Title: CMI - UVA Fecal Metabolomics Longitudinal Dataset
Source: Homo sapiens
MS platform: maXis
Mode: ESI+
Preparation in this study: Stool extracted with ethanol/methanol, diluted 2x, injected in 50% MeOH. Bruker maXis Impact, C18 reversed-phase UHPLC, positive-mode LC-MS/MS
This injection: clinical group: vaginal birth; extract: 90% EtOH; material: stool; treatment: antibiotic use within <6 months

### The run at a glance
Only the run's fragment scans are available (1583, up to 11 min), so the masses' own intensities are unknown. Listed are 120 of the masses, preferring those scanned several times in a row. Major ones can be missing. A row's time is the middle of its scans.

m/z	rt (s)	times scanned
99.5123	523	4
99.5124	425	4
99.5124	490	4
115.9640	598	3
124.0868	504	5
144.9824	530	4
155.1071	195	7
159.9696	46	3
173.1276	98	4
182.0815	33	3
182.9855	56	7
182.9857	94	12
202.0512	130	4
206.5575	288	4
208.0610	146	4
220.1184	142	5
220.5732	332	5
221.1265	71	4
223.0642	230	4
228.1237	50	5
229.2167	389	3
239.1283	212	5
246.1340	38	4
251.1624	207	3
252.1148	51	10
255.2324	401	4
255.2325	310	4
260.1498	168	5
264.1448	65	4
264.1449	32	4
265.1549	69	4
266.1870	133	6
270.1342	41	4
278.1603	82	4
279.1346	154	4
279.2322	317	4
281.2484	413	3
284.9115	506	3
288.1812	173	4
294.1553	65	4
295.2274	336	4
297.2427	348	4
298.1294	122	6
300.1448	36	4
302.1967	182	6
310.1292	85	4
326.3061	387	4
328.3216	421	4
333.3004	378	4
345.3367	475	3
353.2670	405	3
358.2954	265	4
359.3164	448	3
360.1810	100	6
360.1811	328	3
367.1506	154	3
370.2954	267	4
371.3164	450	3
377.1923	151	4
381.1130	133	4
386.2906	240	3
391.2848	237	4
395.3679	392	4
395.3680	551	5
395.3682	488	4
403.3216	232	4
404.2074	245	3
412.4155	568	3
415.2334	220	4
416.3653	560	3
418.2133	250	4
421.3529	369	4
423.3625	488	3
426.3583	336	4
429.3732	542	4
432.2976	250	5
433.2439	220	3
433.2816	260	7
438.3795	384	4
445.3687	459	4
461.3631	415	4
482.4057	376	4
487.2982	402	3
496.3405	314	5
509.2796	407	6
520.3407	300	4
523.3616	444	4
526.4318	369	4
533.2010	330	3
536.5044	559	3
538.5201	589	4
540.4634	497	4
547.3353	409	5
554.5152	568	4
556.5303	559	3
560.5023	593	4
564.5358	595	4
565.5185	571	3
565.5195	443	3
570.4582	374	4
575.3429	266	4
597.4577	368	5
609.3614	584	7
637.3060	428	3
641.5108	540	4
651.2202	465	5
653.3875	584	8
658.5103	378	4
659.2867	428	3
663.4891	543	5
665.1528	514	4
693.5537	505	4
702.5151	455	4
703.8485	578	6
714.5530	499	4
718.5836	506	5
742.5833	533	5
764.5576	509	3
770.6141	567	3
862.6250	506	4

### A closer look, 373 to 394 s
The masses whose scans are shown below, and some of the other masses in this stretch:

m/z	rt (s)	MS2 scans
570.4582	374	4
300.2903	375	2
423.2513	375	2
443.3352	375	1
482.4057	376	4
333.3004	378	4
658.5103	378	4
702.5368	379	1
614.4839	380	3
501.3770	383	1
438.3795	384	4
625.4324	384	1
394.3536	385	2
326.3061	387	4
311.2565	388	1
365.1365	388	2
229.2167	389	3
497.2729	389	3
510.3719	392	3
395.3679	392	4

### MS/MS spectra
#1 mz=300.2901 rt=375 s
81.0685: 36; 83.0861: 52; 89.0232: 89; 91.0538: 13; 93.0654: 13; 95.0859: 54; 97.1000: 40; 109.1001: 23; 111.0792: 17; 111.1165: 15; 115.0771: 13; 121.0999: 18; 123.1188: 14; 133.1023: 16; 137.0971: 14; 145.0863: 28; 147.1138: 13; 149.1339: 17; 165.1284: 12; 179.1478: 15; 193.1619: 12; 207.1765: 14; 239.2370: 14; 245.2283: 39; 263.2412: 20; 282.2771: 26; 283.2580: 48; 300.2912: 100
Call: Ion formula C18H38NO2+; adduct and structure open.

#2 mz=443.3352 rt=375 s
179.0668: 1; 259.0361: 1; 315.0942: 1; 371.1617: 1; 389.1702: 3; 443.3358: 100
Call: Ion formula C23H48NaO6+; adduct and structure open. Another ion of the same compound would help confirm this.

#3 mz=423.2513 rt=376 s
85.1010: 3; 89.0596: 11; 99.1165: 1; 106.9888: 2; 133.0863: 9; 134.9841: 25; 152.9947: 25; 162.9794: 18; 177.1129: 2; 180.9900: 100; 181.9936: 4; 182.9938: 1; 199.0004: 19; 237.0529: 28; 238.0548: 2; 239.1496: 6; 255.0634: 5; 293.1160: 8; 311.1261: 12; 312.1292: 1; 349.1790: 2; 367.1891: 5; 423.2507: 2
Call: Likely dibutyl 2-dibutoxyphosphorylbutanedioate, CCCCOC(=O)CC(C(=O)OCCCC)P(=O)(OCCCC)OCCCC (C20H39O7P, [M+H]+).
Fragment ions: m/z 89.0596 C4H9O2+; m/z 133.0863 C6H13O3+; m/z 134.9841 C3H4O4P+; m/z 152.9947 C3H6O5P+; m/z 162.9794 C4H4O5P+; m/z 180.9900 C4H6O6P+; m/z 199.0004 C4H8O7P+; m/z 237.0529 C8H14O6P+ (loss of C12H26O); m/z 255.0634 C8H16O7P+ (loss of C12H24); m/z 293.1160 C12H22O6P+ (loss of C8H18O); m/z 311.1261 C12H24O7P+ (loss of C8H16); m/z 367.1891 C16H32O7P+ (loss of C4H8); m/z 423.2507 C20H40O7P+ precursor
Ranked candidates for C20H39O7P [M+H]+: dibutyl 2-dibutoxyphosphorylbutanedioate, CCCCOC(=O)CC(C(=O)OCCCC)P(=O)(OCCCC)OCCCC, p=76%; other, p=24%

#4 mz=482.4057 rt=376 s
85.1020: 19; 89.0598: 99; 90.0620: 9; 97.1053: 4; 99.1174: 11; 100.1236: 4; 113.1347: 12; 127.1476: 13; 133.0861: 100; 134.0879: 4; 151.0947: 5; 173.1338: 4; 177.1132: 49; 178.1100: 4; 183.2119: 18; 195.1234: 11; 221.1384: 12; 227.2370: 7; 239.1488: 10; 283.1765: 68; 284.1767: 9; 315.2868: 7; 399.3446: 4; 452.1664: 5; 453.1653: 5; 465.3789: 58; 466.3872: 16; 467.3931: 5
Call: Likely formula C25H52O7 ([M+NH4]+, ion C25H56NO7+).
Fragment ions: m/z 85.1020 C6H13+; m/z 99.1174 C7H15+; m/z 127.1476 C9H19+; m/z 195.1234 C8H19O5+; m/z 227.2370 C15H31O+; m/z 239.1488 C10H23O6+; m/z 283.1765 C12H27O7+ (loss of C13H29N); m/z 465.3789 C25H53O7+ (loss of NH3)

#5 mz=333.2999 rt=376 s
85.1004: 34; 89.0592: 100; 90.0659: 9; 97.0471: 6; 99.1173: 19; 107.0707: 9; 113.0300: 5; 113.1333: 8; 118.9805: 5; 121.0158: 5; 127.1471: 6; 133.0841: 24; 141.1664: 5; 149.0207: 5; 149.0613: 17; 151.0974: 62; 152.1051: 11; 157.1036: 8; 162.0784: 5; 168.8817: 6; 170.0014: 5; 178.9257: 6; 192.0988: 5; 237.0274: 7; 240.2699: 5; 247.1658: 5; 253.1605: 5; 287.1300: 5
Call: Likely formula C19H40O4 ([M+H]+, ion C19H41O4+). A better scan would help confirm this.
Fragment ions: m/z 85.1004 C6H13+; m/z 99.1173 C7H15+; m/z 107.0707 C4H11O3+; m/z 113.1333 C8H17+; m/z 151.0974 C6H15O4+ (loss of C13H26)
Ranked candidates for C19H40O4 [M+H]+: 2-[2-(2-tridecoxyethoxy)ethoxy]ethanol, CCCCCCCCCCCCCOCCOCCOCCO, p=35%; other, p=65%

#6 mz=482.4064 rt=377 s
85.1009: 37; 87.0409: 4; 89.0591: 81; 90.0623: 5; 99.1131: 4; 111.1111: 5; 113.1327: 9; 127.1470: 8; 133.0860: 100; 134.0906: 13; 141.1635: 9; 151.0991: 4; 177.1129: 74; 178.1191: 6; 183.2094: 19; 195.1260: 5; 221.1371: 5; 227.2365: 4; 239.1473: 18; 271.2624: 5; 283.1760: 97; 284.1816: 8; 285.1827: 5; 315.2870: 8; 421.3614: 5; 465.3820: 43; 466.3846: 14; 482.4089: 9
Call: Likely formula C25H52O7 ([M+NH4]+, ion C25H56NO7+).
Fragment ions: m/z 85.1009 C6H13+; m/z 113.1327 C8H17+; m/z 141.1635 C10H21+; m/z 227.2365 C15H31O+; m/z 283.1760 C12H27O7+ (loss of C13H29N); m/z 482.4089 C25H56NO7+ precursor

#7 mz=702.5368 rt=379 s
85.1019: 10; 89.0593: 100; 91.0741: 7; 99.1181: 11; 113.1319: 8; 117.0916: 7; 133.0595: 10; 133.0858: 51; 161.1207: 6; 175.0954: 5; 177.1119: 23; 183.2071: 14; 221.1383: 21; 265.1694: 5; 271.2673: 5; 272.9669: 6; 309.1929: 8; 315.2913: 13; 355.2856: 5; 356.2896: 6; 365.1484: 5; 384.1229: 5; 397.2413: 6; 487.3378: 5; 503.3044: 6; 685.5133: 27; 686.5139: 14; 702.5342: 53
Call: Tentatively CCCCCCCCCCCCCOCCOCCOCCOCCOCCOCCOCCOCCOCCOCCOCCO or a related isomer (C35H72O12, [M+NH4]+).
Fragment ions: m/z 85.1019 C6H13+; m/z 89.0593 C4H9O2+; m/z 113.1319 C8H17+; m/z 117.0916 C6H13O2+; m/z 133.0858 C6H13O3+; m/z 177.1119 C8H17O4+; m/z 221.1383 C10H21O5+; m/z 315.2913 C22H37N+•; m/z 355.2856 C21H39O4+; m/z 702.5342 C35H76NO12+ precursor
Ranked candidates for C35H72O12 [M+NH4]+: CCCCCCCCCCCCCOCCOCCOCCOCCOCCOCCOCCOCCOCCOCCOCCO, p=41%; CC(C)CCCCCCCCCCOCCOCCOCCOCCOCCOCCOCCOCCOCCOCCOCCO, p=7%; other, p=52%

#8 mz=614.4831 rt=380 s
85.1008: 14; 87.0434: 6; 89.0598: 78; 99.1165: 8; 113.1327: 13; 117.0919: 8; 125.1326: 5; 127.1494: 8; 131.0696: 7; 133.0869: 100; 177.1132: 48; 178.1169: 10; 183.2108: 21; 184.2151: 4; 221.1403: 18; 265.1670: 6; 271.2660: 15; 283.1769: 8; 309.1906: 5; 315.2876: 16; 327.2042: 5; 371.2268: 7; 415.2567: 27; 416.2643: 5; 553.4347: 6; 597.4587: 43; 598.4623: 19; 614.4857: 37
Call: Tentatively CCCCCCCCCCCCCOCCOCCOCCOCCOCCOCCOCCOCCOCCO or a related isomer (C31H64O10, [M+NH4]+).
Fragment ions: m/z 85.1008 C6H13+; m/z 87.0434 C4H7O2+; m/z 89.0598 C4H9O2+; m/z 99.1165 C7H15+; m/z 113.1327 C8H17+; m/z 117.0919 C6H13O2+; m/z 125.1326 C9H17+; m/z 131.0696 C6H11O3+; m/z 133.0869 C6H13O3+; m/z 177.1132 C8H17O4+; m/z 183.2108 C13H27+; m/z 221.1403 C13H19NO2+•; m/z 309.1906 C14H29O7+; m/z 371.2268 C16H35O9+; m/z 597.4587 C31H65O10+ (loss of NH3); m/z 614.4857 C31H68NO10+ precursor
Ranked candidates for C31H64O10 [M+NH4]+: CCCCCCCCCCCCCOCCOCCOCCOCCOCCOCCOCCOCCOCCO, p=37%; CC(C)CCCCCCCCCCOCCOCCOCCOCCOCCOCCOCCOCCOCCO, p=6%; CCCCCCCCCCC(C)COCCOCCOCCOCCOCCOCCOCCOCCOCCO, p=4%; other, p=53%

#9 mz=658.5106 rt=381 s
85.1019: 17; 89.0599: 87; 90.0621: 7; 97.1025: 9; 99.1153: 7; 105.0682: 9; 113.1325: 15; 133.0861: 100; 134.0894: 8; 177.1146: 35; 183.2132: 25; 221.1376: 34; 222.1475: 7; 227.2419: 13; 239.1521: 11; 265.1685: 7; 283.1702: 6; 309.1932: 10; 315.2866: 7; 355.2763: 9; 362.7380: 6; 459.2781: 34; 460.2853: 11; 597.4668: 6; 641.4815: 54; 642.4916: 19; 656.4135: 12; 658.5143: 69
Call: Ion formula C33H72NO11+; adduct and structure open.
Fragment ions: m/z 85.1019 C6H13+; m/z 89.0599 C4H9O2+; m/z 113.1325 C8H17+; m/z 133.0861 C6H13O3+; m/z 177.1146 C11H15NO+•; m/z 221.1376 C10H21O5+; m/z 239.1521 C13H21NO3+•; m/z 283.1702 C19H23O2+; m/z 641.4815 C33H69O11+ (loss of NH3); m/z 658.5143 C33H72NO11+ precursor

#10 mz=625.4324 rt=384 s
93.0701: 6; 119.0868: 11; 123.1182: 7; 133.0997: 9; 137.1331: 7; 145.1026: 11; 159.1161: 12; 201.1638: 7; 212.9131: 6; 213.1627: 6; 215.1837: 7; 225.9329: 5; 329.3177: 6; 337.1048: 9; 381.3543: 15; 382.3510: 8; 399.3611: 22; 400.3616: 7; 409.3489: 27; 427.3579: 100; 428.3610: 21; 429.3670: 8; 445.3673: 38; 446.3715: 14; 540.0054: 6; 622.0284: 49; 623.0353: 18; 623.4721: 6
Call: Mass differences fit C6H12O6 to 445.3673. Low-mass fragments fit 137.1331 C10H17+, 93.0701 C7H9+.

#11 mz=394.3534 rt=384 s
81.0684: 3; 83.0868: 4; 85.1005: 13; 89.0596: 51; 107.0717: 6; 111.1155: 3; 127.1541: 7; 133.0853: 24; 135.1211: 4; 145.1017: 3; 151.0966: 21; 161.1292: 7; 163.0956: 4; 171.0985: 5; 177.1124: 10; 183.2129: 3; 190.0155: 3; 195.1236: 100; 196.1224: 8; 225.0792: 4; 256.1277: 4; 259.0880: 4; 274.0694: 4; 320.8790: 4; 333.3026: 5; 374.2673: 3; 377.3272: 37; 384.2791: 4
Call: Likely formula C21H44O5 ([M+NH4]+, ion C21H48NO5+). A better scan would help confirm this.
Fragment ions: m/z 85.1005 C6H13+; m/z 151.0966 C6H15O4+; m/z 195.1236 C8H19O5+ (loss of C13H29N); m/z 377.3272 C21H45O5+ (loss of NH3)
Ranked candidates for C21H44O5 [M+NH4]+: 2-[2-[2-(2-tridecoxyethoxy)ethoxy]ethoxy]ethanol, CCCCCCCCCCCCCOCCOCCOCCOCCO, p=12%; 2-[2-[2-(2-tridecan-7-yloxyethoxy)ethoxy]ethoxy]ethanol, CCCCCCC(CCCCCC)OCCOCCOCCOCCO, p=6%; CCCCCCCCCCCC(C)OCCOCCOCCOCCO (in silico), p=4%; other, p=78%

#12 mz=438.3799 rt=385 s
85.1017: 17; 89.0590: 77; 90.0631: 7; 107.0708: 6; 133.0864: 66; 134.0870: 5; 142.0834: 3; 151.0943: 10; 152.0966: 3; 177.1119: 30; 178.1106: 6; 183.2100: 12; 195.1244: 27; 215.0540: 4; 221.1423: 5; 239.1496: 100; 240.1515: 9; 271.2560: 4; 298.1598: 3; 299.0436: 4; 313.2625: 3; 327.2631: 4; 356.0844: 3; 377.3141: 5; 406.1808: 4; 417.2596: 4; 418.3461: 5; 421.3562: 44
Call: Likely formula C23H48O6 ([M+NH4]+, ion C23H52NO6+). Class: Organooxygen compounds.
Fragment ions: m/z 85.1017 C6H13+; m/z 107.0708 C4H11O3+; m/z 183.2100 C13H27+; m/z 239.1496 C10H23O6+ (loss of C13H29N)

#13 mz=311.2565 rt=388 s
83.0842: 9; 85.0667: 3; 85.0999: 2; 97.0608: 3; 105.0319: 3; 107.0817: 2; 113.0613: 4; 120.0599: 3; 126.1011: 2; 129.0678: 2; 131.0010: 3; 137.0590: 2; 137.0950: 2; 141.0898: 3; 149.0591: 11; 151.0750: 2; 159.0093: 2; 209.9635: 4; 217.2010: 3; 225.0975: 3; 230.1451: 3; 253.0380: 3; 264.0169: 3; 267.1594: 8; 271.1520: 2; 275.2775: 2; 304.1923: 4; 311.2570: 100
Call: Ion formula C17H36NaO3+; adduct and structure open. Another ion of the same compound would help confirm this.

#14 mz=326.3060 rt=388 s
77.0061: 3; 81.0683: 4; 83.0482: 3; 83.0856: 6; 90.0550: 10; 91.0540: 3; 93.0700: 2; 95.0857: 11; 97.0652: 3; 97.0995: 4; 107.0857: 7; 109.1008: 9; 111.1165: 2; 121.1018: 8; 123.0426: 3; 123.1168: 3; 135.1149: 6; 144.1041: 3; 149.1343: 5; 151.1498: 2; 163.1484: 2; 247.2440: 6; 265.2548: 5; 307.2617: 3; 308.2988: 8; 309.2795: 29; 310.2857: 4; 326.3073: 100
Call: Ion formula C20H40NO2+; adduct and structure open.
Fragment ions: m/z 83.0482 C5H7O+; m/z 83.0856 C6H11+; m/z 90.0550 C3H8NO2+; m/z 91.0540 C7H7+; m/z 93.0700 C7H9+; m/z 95.0857 C7H11+; m/z 97.0652 C6H9O+; m/z 107.0857 C8H11+; m/z 109.1008 C8H13+; m/z 111.1165 C8H15+; m/z 121.1018 C9H13+; m/z 123.1168 C9H15+; m/z 163.1484 C12H19+; m/z 309.2795 C20H37O2+ (loss of NH3); m/z 326.3073 C20H40NO2+ precursor

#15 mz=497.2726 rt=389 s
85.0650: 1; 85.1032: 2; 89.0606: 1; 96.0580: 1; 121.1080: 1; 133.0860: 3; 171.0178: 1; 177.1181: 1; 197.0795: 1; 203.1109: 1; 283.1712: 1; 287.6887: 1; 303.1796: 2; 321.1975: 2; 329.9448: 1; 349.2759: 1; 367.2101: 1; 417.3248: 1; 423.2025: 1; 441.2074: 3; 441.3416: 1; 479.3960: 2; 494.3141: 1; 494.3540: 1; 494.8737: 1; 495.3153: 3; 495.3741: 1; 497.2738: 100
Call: Ion formula probably C24H42NaO9+. Another ion of the same compound would help confirm this.

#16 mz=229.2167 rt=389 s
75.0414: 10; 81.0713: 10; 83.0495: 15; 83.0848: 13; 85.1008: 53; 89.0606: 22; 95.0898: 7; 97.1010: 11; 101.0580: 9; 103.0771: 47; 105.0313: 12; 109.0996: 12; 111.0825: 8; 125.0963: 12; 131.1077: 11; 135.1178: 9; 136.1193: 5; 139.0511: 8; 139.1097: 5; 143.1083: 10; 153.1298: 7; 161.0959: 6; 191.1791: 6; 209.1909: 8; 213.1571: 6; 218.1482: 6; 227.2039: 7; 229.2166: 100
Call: Ion formula C14H29O2+; adduct and structure open. A better scan would help confirm this.

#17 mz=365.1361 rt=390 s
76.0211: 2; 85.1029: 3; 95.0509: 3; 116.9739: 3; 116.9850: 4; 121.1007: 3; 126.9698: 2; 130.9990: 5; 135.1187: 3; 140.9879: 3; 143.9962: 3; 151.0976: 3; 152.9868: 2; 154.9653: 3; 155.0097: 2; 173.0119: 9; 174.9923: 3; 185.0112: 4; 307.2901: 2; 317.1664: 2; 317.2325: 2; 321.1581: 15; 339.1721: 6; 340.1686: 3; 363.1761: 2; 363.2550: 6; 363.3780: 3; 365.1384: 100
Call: Ion formula C20H22NaO5+; adduct and structure open. Another ion of the same compound would help confirm this.

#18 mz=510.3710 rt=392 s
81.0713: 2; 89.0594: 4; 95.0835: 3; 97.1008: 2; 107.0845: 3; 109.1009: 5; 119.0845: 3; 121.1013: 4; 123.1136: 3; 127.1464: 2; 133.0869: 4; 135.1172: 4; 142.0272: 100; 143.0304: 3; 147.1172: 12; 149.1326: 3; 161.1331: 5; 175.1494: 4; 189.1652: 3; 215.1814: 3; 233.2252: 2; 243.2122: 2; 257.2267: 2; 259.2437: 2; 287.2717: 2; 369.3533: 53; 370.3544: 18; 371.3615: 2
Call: [M+H]+ of C29H52NO4P; probably CC(C)CCCC(C)C1CCC2C3CC=C4CC(OP(=O)(O)OCCN)CCC4(C)C3CCC12C or a near isomer. Class: Steroids and steroid derivatives.
Fragment ions: m/z 109.1009 C8H13+; m/z 135.1172 C10H15+; m/z 142.0272 C2H9NO4P+; m/z 147.1172 C11H15+; m/z 161.1331 C12H17+; m/z 369.3533 C27H45+ (loss of C2H8NO4P)
Ranked candidates for C29H52NO4P [M+H]+: CC(C)CCCC(C)C1CCC2C3CC=C4CC(OP(=O)(O)OCCN)CCC4(C)C3CCC12C, p=35%; other, p=65%

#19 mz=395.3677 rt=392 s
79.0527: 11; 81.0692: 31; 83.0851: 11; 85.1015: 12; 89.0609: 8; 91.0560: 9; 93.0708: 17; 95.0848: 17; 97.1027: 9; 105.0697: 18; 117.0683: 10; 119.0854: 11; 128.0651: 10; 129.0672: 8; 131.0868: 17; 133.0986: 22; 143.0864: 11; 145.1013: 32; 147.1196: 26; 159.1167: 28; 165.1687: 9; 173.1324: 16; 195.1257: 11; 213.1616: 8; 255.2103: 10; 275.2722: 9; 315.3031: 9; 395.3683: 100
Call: Ion formula probably C29H47+.

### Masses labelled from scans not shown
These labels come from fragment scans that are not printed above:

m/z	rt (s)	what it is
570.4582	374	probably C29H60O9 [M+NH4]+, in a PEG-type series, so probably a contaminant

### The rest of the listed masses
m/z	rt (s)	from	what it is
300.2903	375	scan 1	probably C18H38NO2+
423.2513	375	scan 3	likely dibutyl 2-dibutoxyphosphorylbutanedioate, C20H39O7P [M+H]+, usually a lab contaminant
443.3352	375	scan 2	probably C23H48NaO6+
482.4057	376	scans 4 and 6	probably C25H52O7 [M+NH4]+, in a PEG-type series, so probably a contaminant
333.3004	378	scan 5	probably C19H40O4 [M+H]+, in a PEG-type series, so probably a contaminant
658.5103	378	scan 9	C33H72NO11+, in a PEG-type series, so probably a contaminant
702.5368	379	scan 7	tentatively CCCCCCCCCCCCCOCCOCCOCCOCCOCCOCCOCCOCCOCCOCCOCCO or an isomer, C35H72O12 [M+NH4]+, usually a lab contaminant
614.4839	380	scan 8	tentatively CCCCCCCCCCCCCOCCOCCOCCOCCOCCOCCOCCOCCOCCO or an isomer, C31H64O10 [M+NH4]+, usually a lab contaminant
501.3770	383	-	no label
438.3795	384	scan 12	probably C23H48O6 [M+NH4]+, in a PEG-type series, so probably a contaminant
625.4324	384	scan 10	no label
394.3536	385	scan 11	probably C21H44O5 [M+NH4]+, in a PEG-type series, so probably a contaminant
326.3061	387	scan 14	C20H40NO2+
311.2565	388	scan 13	probably C17H36NaO3+
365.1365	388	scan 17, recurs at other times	probably C20H22NaO5+ (perhaps background, or a peak's tail)
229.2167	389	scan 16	probably C14H29O2+
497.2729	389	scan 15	tentatively C24H42NaO9+
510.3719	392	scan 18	likely CC(C)CCCC(C)C1CCC2C3CC=C4CC(OP(=O)(O)OCCN)CCC4(C)C3CCC12C or an isomer, C29H52NO4P [M+H]+
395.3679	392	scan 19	tentatively C29H47+